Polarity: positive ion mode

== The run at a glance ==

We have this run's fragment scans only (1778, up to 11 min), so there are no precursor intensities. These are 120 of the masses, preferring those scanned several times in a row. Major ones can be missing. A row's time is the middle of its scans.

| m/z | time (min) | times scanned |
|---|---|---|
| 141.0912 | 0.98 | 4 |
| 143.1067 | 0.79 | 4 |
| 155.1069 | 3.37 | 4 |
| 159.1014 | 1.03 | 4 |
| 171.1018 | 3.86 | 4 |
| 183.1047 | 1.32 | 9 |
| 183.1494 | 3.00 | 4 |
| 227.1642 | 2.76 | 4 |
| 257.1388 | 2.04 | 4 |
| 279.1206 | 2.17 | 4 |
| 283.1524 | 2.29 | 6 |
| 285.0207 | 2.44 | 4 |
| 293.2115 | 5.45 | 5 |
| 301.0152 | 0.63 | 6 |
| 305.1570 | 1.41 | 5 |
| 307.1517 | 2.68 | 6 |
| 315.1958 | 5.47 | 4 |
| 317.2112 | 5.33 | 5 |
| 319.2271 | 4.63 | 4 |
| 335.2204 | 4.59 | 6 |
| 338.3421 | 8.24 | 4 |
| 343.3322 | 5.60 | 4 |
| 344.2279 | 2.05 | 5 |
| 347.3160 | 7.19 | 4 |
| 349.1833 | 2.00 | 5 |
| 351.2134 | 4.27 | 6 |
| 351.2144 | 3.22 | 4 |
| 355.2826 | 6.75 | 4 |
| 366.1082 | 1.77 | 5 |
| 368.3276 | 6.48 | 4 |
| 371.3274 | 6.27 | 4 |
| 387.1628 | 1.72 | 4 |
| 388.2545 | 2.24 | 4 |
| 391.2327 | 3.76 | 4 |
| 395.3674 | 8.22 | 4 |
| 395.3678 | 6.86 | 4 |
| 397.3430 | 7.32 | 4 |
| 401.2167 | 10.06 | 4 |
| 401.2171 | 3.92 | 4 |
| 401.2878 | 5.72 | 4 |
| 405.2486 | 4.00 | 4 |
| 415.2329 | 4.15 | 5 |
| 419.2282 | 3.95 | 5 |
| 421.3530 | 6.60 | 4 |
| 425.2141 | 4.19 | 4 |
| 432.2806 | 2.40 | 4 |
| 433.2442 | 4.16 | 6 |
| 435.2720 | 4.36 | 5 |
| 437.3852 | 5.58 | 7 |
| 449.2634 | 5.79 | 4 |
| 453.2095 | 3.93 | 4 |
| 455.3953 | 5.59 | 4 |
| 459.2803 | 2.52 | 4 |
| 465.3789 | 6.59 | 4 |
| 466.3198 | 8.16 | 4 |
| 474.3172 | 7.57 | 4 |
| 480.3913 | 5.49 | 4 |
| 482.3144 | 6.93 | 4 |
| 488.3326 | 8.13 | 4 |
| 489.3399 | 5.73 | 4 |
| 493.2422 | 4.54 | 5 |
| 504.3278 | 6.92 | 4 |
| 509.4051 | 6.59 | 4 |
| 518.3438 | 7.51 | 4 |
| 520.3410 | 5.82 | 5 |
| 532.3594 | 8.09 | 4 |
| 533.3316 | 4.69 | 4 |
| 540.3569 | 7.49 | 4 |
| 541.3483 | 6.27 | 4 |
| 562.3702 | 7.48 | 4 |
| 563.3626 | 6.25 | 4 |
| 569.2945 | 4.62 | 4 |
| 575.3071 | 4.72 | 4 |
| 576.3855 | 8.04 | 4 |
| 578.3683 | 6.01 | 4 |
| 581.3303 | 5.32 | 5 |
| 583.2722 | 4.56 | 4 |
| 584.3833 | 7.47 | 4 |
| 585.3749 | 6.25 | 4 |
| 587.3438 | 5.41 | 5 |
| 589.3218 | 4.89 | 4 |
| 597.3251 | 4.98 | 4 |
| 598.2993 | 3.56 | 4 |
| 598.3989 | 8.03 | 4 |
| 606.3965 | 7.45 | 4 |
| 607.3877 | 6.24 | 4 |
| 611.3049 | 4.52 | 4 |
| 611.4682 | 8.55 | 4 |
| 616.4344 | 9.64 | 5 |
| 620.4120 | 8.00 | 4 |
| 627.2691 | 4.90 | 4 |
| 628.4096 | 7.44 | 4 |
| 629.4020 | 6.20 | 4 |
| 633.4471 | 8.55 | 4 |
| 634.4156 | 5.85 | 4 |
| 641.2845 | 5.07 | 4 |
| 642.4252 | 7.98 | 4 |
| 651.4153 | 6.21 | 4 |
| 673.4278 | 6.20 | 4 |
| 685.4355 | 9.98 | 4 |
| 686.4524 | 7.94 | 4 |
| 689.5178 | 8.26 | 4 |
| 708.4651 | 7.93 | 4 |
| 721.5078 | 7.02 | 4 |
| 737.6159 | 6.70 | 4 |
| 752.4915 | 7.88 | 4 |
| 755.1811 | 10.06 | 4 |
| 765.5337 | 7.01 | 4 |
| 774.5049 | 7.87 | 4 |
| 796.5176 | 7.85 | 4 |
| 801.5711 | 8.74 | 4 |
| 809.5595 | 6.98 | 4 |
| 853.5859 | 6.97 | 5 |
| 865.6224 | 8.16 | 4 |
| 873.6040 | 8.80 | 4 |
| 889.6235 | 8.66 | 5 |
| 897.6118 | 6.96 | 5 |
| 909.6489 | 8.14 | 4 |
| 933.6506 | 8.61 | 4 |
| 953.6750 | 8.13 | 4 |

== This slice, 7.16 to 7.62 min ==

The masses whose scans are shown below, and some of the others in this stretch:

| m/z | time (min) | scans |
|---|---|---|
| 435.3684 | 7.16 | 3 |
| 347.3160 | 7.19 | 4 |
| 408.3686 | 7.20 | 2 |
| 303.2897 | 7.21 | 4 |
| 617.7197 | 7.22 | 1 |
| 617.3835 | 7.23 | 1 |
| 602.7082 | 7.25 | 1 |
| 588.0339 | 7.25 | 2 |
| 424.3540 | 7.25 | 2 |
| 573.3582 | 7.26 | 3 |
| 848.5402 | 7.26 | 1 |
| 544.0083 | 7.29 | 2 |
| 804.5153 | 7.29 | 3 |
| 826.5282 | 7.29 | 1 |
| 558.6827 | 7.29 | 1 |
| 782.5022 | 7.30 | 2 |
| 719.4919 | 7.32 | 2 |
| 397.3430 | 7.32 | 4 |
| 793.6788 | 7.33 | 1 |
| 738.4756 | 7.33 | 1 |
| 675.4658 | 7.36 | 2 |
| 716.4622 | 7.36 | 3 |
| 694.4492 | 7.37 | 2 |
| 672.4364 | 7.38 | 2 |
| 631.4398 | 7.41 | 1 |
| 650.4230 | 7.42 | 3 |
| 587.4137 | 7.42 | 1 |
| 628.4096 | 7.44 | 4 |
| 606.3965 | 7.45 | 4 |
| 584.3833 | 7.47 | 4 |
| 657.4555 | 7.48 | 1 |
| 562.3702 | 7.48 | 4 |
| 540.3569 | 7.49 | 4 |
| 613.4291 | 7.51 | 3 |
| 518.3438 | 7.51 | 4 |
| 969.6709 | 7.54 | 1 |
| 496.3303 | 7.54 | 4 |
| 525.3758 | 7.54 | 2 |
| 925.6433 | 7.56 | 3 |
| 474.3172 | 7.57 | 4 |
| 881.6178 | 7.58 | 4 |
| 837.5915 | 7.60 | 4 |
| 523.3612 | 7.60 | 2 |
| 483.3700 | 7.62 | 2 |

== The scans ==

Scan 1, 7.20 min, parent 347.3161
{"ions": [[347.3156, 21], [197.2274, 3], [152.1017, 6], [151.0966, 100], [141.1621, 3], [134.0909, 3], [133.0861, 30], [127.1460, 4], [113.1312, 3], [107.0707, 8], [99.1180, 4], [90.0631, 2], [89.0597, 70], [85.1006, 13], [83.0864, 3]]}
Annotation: [M+H]+ of C20H42O4; probably 2-[2-(2-tetradecoxyethoxy)ethoxy]ethanol, CCCCCCCCCCCCCCOCCOCCOCCO or a near isomer. (p = 0.73). Class: Organooxygen compounds.
Peaks:
- 347.3156 precursor
- 151.0966 C6H15O4+ (loss of C14H28)
- 107.0707 C4H11O3+
- 85.1006 C6H13+

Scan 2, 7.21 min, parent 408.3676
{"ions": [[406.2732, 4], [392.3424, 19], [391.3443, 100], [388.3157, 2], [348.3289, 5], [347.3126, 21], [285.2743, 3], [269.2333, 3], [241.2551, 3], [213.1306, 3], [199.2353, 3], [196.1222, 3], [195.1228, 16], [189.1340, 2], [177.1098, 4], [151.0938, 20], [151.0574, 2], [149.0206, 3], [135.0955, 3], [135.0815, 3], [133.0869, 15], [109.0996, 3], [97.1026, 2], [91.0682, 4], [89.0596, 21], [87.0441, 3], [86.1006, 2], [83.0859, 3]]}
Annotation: The ion is C22H50NO5+. This scan alone may not settle the call.

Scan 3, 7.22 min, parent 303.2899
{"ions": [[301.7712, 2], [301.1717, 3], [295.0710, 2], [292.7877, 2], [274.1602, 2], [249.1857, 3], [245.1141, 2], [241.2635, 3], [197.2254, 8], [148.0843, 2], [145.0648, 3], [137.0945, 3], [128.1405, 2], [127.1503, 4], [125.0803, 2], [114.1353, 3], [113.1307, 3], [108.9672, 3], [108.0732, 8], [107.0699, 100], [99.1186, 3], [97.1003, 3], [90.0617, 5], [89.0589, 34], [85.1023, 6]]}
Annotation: Ion formula probably C18H39O3+. This scan alone may not settle the call. (p = 0.77).
Peaks:
- 107.0699 C4H11O3+ (loss of C14H28)
Chance of each structure for C18H38O3 [M+H]+:
- 0.10 2-(2-tetradecoxyethoxy)ethanol, CCCCCCCCCCCCCCOCCOCCO
- 0.06 2-methoxy-3-tetradecoxypropan-1-ol, CCCCCCCCCCCCCCOCC(CO)OC
- 0.05 2-(2-tetradecan-4-yloxyethoxy)ethanol, CCCCCCCCCCC(CCC)OCCOCCO
- 0.03 2-(2-tetradecan-7-yloxyethoxy)ethanol, CCCCCCCC(CCCCCC)OCCOCCO
- 0.03 2-[2-(8-ethyldodecan-6-yloxy)ethoxy]ethanol, CCCCCC(CC(CC)CCCC)OCCOCCO
- 0.73 not listed

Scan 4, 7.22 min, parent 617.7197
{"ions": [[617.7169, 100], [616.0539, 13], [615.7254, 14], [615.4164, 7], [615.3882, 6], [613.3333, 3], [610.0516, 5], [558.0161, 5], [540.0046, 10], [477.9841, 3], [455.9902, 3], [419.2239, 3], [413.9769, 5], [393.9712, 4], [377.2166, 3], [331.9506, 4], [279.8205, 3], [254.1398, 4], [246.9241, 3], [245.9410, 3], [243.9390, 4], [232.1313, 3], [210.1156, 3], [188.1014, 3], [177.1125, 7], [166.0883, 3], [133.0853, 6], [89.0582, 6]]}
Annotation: Likely inorganic or metal-containing ion. This scan alone may not settle the call. (p = 0.78)

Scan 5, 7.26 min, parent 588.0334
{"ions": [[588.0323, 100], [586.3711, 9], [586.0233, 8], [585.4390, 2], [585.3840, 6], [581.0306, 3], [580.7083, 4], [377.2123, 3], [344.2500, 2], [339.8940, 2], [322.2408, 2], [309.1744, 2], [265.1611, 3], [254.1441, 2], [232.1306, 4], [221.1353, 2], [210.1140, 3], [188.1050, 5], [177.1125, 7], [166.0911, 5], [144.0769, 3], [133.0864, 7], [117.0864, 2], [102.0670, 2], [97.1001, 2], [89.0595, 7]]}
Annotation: Fragments with one fitting formula: 144.0769 C5H10N3O2+, 133.0864 C6H13O3+, 89.0595 C4H9O2+. Possible markers: 133.0864 (polyethylene glycol unit), 89.0595 (polyethylene glycol unit).

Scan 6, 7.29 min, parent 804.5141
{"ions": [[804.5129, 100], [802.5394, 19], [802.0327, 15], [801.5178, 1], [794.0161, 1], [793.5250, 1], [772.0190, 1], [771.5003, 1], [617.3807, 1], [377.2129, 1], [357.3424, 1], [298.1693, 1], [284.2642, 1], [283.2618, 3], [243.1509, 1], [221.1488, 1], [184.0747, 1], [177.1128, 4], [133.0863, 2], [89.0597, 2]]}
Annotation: Fragments with one fitting formula: 133.0863 C6H13O3+, 89.0597 C4H9O2+.

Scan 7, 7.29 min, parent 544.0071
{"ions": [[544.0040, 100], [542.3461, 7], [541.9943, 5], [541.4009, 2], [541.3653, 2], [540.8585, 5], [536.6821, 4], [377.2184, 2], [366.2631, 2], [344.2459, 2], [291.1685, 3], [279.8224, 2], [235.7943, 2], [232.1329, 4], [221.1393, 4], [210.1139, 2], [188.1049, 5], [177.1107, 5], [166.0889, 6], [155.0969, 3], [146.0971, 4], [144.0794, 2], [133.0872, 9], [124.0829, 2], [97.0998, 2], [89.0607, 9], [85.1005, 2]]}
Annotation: Fragments with one fitting formula: 146.0971 C10H12N+, 85.1005 C6H13+.

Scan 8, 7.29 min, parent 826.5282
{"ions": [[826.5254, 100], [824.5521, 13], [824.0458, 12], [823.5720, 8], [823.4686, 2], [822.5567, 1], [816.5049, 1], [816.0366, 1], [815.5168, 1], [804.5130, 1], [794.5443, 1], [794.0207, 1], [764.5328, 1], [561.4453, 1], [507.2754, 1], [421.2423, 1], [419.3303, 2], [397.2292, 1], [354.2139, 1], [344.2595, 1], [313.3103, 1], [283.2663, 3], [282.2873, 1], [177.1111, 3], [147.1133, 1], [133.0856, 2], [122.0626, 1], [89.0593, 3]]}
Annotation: Fragments with one fitting formula: 147.1133 C6H15N2O2+, 89.0593 C4H9O2+. Possible markers: 89.0593 (polyethylene glycol unit).

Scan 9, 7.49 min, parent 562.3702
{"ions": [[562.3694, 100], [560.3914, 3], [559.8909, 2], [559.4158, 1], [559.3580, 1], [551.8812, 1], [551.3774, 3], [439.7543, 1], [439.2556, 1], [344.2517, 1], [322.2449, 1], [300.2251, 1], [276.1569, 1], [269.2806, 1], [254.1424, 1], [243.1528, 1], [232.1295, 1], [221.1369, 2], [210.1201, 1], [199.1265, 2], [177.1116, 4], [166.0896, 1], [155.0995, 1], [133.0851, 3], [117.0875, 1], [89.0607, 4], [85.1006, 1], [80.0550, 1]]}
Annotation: Fragments with one fitting formula: 85.1006 C6H13+.

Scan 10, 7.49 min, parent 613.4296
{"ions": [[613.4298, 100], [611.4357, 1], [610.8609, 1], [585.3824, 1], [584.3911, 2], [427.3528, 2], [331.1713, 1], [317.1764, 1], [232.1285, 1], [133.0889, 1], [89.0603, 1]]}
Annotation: Ion formula probably C32H62NaO9+. This scan alone may not settle the call.

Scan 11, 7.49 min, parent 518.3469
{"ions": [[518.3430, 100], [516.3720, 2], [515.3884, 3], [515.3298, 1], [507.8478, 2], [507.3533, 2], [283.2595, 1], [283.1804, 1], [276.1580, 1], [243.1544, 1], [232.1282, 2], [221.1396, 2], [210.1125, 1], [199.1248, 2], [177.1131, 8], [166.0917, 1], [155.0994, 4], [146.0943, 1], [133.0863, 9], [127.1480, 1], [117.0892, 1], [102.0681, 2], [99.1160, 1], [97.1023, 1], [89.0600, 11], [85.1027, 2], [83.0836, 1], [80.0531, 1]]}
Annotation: Fragments with one fitting formula: 133.0863 C6H13O3+, 127.1480 C9H19+, 89.0600 C4H9O2+. Possible markers: 133.0863 (polyethylene glycol unit), 89.0600 (polyethylene glycol unit).

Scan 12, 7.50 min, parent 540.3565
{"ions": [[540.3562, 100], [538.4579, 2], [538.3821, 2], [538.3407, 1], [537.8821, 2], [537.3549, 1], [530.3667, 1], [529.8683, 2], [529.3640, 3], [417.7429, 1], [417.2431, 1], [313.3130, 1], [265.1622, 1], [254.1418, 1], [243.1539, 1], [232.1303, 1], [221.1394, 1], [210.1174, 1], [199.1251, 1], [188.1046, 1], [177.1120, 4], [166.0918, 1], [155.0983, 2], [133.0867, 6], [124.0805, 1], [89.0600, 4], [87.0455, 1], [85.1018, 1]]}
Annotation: Fragments with one fitting formula: 133.0867 C6H13O3+, 89.0600 C4H9O2+, 85.1018 C6H13+. Possible markers: 133.0867 (polyethylene glycol unit), 89.0600 (polyethylene glycol unit).

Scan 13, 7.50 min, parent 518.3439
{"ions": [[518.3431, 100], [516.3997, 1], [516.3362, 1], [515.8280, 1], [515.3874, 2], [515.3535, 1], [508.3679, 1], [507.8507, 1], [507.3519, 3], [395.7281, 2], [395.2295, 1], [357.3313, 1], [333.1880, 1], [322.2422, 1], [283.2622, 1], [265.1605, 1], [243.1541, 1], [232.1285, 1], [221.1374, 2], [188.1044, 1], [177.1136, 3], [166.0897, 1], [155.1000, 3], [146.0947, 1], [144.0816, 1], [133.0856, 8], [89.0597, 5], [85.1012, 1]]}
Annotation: Fragments with one fitting formula: 144.0816 C10H10N+, 89.0597 C4H9O2+, 85.1012 C6H13+. Possible markers: 89.0597 (polyethylene glycol unit).

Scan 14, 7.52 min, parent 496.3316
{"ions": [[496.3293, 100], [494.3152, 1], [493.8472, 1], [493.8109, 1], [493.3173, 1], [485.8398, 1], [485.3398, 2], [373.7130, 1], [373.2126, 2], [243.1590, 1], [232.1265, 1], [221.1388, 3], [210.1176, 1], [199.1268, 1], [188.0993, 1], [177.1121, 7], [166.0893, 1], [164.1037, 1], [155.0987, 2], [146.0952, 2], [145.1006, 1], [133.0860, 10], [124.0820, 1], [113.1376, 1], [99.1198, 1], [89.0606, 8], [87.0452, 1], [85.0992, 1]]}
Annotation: Fragments with one fitting formula: 145.1006 C11H13+, 133.0860 C6H13O3+. Possible markers: 133.0860 (polyethylene glycol unit).

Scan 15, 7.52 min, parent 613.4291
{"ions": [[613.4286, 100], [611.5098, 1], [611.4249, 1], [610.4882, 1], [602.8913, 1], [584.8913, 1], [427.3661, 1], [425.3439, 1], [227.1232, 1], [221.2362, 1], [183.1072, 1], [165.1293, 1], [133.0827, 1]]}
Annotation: The ion is C32H62NaO9+. This scan alone may not settle the call.

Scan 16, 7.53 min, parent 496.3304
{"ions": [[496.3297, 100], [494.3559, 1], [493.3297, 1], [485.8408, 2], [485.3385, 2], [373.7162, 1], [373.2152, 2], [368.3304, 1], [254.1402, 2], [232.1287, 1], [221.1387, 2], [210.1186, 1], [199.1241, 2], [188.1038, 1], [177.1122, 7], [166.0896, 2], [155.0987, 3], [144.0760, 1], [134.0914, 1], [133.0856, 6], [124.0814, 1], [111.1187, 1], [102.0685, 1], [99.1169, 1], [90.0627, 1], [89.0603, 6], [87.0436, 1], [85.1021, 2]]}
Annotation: Fragments with one fitting formula: 99.1169 C7H15+, 89.0603 C4H9O2+, 87.0436 C4H7O2+. Possible markers: 89.0603 (polyethylene glycol unit).

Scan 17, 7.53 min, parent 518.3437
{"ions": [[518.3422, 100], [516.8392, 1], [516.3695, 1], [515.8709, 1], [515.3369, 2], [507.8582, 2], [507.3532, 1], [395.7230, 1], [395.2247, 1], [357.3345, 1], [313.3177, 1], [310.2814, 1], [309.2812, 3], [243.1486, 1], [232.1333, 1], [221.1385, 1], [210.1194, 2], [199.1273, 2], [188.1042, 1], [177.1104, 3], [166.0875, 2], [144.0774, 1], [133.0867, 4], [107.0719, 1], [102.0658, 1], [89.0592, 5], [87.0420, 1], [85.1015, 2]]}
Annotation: Fragments with one fitting formula: 133.0867 C6H13O3+, 102.0658 C3H8N3O+, 89.0592 C4H9O2+, 85.1015 C6H13+. Possible markers: 133.0867 (polyethylene glycol unit), 89.0592 (polyethylene glycol unit).

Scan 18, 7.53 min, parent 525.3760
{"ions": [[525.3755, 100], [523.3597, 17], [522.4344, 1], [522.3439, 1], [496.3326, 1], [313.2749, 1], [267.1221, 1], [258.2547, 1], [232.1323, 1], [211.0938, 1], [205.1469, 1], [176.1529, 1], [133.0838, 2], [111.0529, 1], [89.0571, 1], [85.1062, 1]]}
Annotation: The ion is C28H54NaO7+. This scan alone may not settle the call.

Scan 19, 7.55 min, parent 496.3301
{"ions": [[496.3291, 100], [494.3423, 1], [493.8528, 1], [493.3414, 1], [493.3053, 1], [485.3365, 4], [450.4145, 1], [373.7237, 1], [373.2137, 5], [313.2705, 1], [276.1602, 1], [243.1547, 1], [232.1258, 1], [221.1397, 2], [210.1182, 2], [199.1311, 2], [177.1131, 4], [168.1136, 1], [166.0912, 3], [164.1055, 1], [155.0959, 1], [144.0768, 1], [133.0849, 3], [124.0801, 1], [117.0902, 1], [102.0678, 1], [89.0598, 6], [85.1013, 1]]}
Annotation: Fragments with one fitting formula: 144.0768 C5H10N3O2+, 89.0598 C4H9O2+, 85.1013 C6H13+. Possible markers: 89.0598 (polyethylene glycol unit).

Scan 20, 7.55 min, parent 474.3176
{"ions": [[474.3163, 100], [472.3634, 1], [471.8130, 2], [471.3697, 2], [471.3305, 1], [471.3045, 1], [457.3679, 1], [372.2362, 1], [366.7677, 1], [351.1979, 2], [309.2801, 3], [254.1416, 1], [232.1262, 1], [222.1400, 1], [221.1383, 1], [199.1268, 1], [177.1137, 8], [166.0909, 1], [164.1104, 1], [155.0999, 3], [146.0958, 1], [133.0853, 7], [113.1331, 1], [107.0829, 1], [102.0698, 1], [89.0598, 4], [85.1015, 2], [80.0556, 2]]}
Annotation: Fragments with one fitting formula: 146.0958 C10H12N+, 113.1331 C8H17+, 89.0598 C4H9O2+, 85.1015 C6H13+. Possible markers: 89.0598 (polyethylene glycol unit).

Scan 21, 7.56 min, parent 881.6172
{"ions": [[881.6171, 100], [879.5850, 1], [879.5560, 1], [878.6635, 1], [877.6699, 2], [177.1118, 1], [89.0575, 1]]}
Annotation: Ion formula probably C44H90NaO15+. This ion alone may not settle the call.

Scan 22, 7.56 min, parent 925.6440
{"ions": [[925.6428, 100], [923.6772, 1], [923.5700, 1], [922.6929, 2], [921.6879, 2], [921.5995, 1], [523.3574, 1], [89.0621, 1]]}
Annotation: Ion formula probably C46H94NaO16+. This ion alone may not settle the call.

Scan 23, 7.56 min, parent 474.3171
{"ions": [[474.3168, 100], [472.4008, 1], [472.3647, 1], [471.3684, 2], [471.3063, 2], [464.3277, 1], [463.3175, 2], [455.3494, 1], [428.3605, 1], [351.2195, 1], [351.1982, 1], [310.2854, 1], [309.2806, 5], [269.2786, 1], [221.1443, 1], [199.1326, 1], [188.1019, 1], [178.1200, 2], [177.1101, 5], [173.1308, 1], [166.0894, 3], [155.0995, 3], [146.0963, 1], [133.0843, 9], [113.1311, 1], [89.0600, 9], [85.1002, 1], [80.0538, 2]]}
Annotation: Fragments with one fitting formula: 146.0963 C10H12N+, 89.0600 C4H9O2+. Possible markers: 89.0600 (polyethylene glycol unit).

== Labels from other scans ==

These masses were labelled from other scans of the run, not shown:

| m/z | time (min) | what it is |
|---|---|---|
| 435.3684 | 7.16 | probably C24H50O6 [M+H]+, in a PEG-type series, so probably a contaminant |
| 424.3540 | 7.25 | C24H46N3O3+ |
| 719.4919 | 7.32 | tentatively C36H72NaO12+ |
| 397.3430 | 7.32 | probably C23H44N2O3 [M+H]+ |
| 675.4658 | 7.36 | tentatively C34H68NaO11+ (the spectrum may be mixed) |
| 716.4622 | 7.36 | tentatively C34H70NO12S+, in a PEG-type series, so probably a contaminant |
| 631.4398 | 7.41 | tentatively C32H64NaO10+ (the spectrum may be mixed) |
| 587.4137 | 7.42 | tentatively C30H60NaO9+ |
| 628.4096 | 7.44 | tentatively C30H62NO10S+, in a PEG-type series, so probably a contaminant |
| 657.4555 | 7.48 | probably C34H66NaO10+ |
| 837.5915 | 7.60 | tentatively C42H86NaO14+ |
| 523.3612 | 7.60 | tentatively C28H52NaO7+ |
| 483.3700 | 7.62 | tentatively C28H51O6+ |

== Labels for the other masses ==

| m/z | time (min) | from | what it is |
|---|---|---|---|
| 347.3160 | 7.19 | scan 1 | likely 2-[2-(2-tetradecoxyethoxy)ethoxy]ethanol or an isomer, C20H42O4 [M+H]+, usually a lab contaminant |
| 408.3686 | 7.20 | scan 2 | probably C22H50NO5+ |
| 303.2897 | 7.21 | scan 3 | tentatively C18H39O3+ |
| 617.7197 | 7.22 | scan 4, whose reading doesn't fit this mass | no label |
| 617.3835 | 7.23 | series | likely an ethoxylated polymer, one of a series with steps of C2H4O |
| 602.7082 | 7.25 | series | likely an ethoxylated polymer, one of a series with steps of C2H4O |
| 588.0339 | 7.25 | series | likely an ethoxylated polymer, one of a series with steps of C2H4O |
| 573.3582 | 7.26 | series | likely an ethoxylated polymer, one of a series with steps of C2H4O |
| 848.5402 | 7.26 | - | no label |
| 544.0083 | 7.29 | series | likely an ethoxylated polymer, one of a series with steps of C2H4O |
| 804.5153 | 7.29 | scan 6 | no label |
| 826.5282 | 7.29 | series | likely an ethoxylated polymer, one of a series with steps of C2H4O |
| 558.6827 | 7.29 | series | likely an ethoxylated polymer, one of a series with steps of C2H4O |
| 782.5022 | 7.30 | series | likely an ethoxylated polymer, one of a series with steps of C2H4O |
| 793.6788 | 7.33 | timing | probably [2M+H]+ of the molecule that gives 397.3430 (C23H44N2O3) |
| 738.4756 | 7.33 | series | likely an ethoxylated polymer, one of a series with steps of C2H4O |
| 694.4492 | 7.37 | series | likely an ethoxylated polymer, one of a series with steps of C2H4O |
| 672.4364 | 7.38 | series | likely an ethoxylated polymer, one of a series with steps of C2H4O |
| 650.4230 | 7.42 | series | likely an ethoxylated polymer, one of a series with steps of C2H4O |
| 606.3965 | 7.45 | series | likely an ethoxylated polymer, one of a series with steps of C2H4O |
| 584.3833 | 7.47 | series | likely an ethoxylated polymer, one of a series with steps of C2H4O |
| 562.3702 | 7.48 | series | likely an ethoxylated polymer, one of a series with steps of C2H4O |
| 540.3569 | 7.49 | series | likely an ethoxylated polymer, one of a series with steps of C2H4O |
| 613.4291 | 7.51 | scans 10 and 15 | tentatively C32H62NaO9+ |
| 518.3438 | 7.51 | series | likely an ethoxylated polymer, one of a series with steps of C2H4O |
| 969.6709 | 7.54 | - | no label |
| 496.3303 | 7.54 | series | likely an ethoxylated polymer, one of a series with steps of C2H4O |
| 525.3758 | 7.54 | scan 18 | probably C28H54NaO7+ |
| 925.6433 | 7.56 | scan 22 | tentatively C46H94NaO16+ |
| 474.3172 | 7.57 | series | likely an ethoxylated polymer, one of a series with steps of C2H4O |
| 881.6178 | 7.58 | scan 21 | tentatively C44H90NaO15+ |

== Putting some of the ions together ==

- At 7.32 min, 2 masses probably come from one molecule, C23H44N2O3: 397.3430 [M+H]+ and 793.6788 [2M+H]+.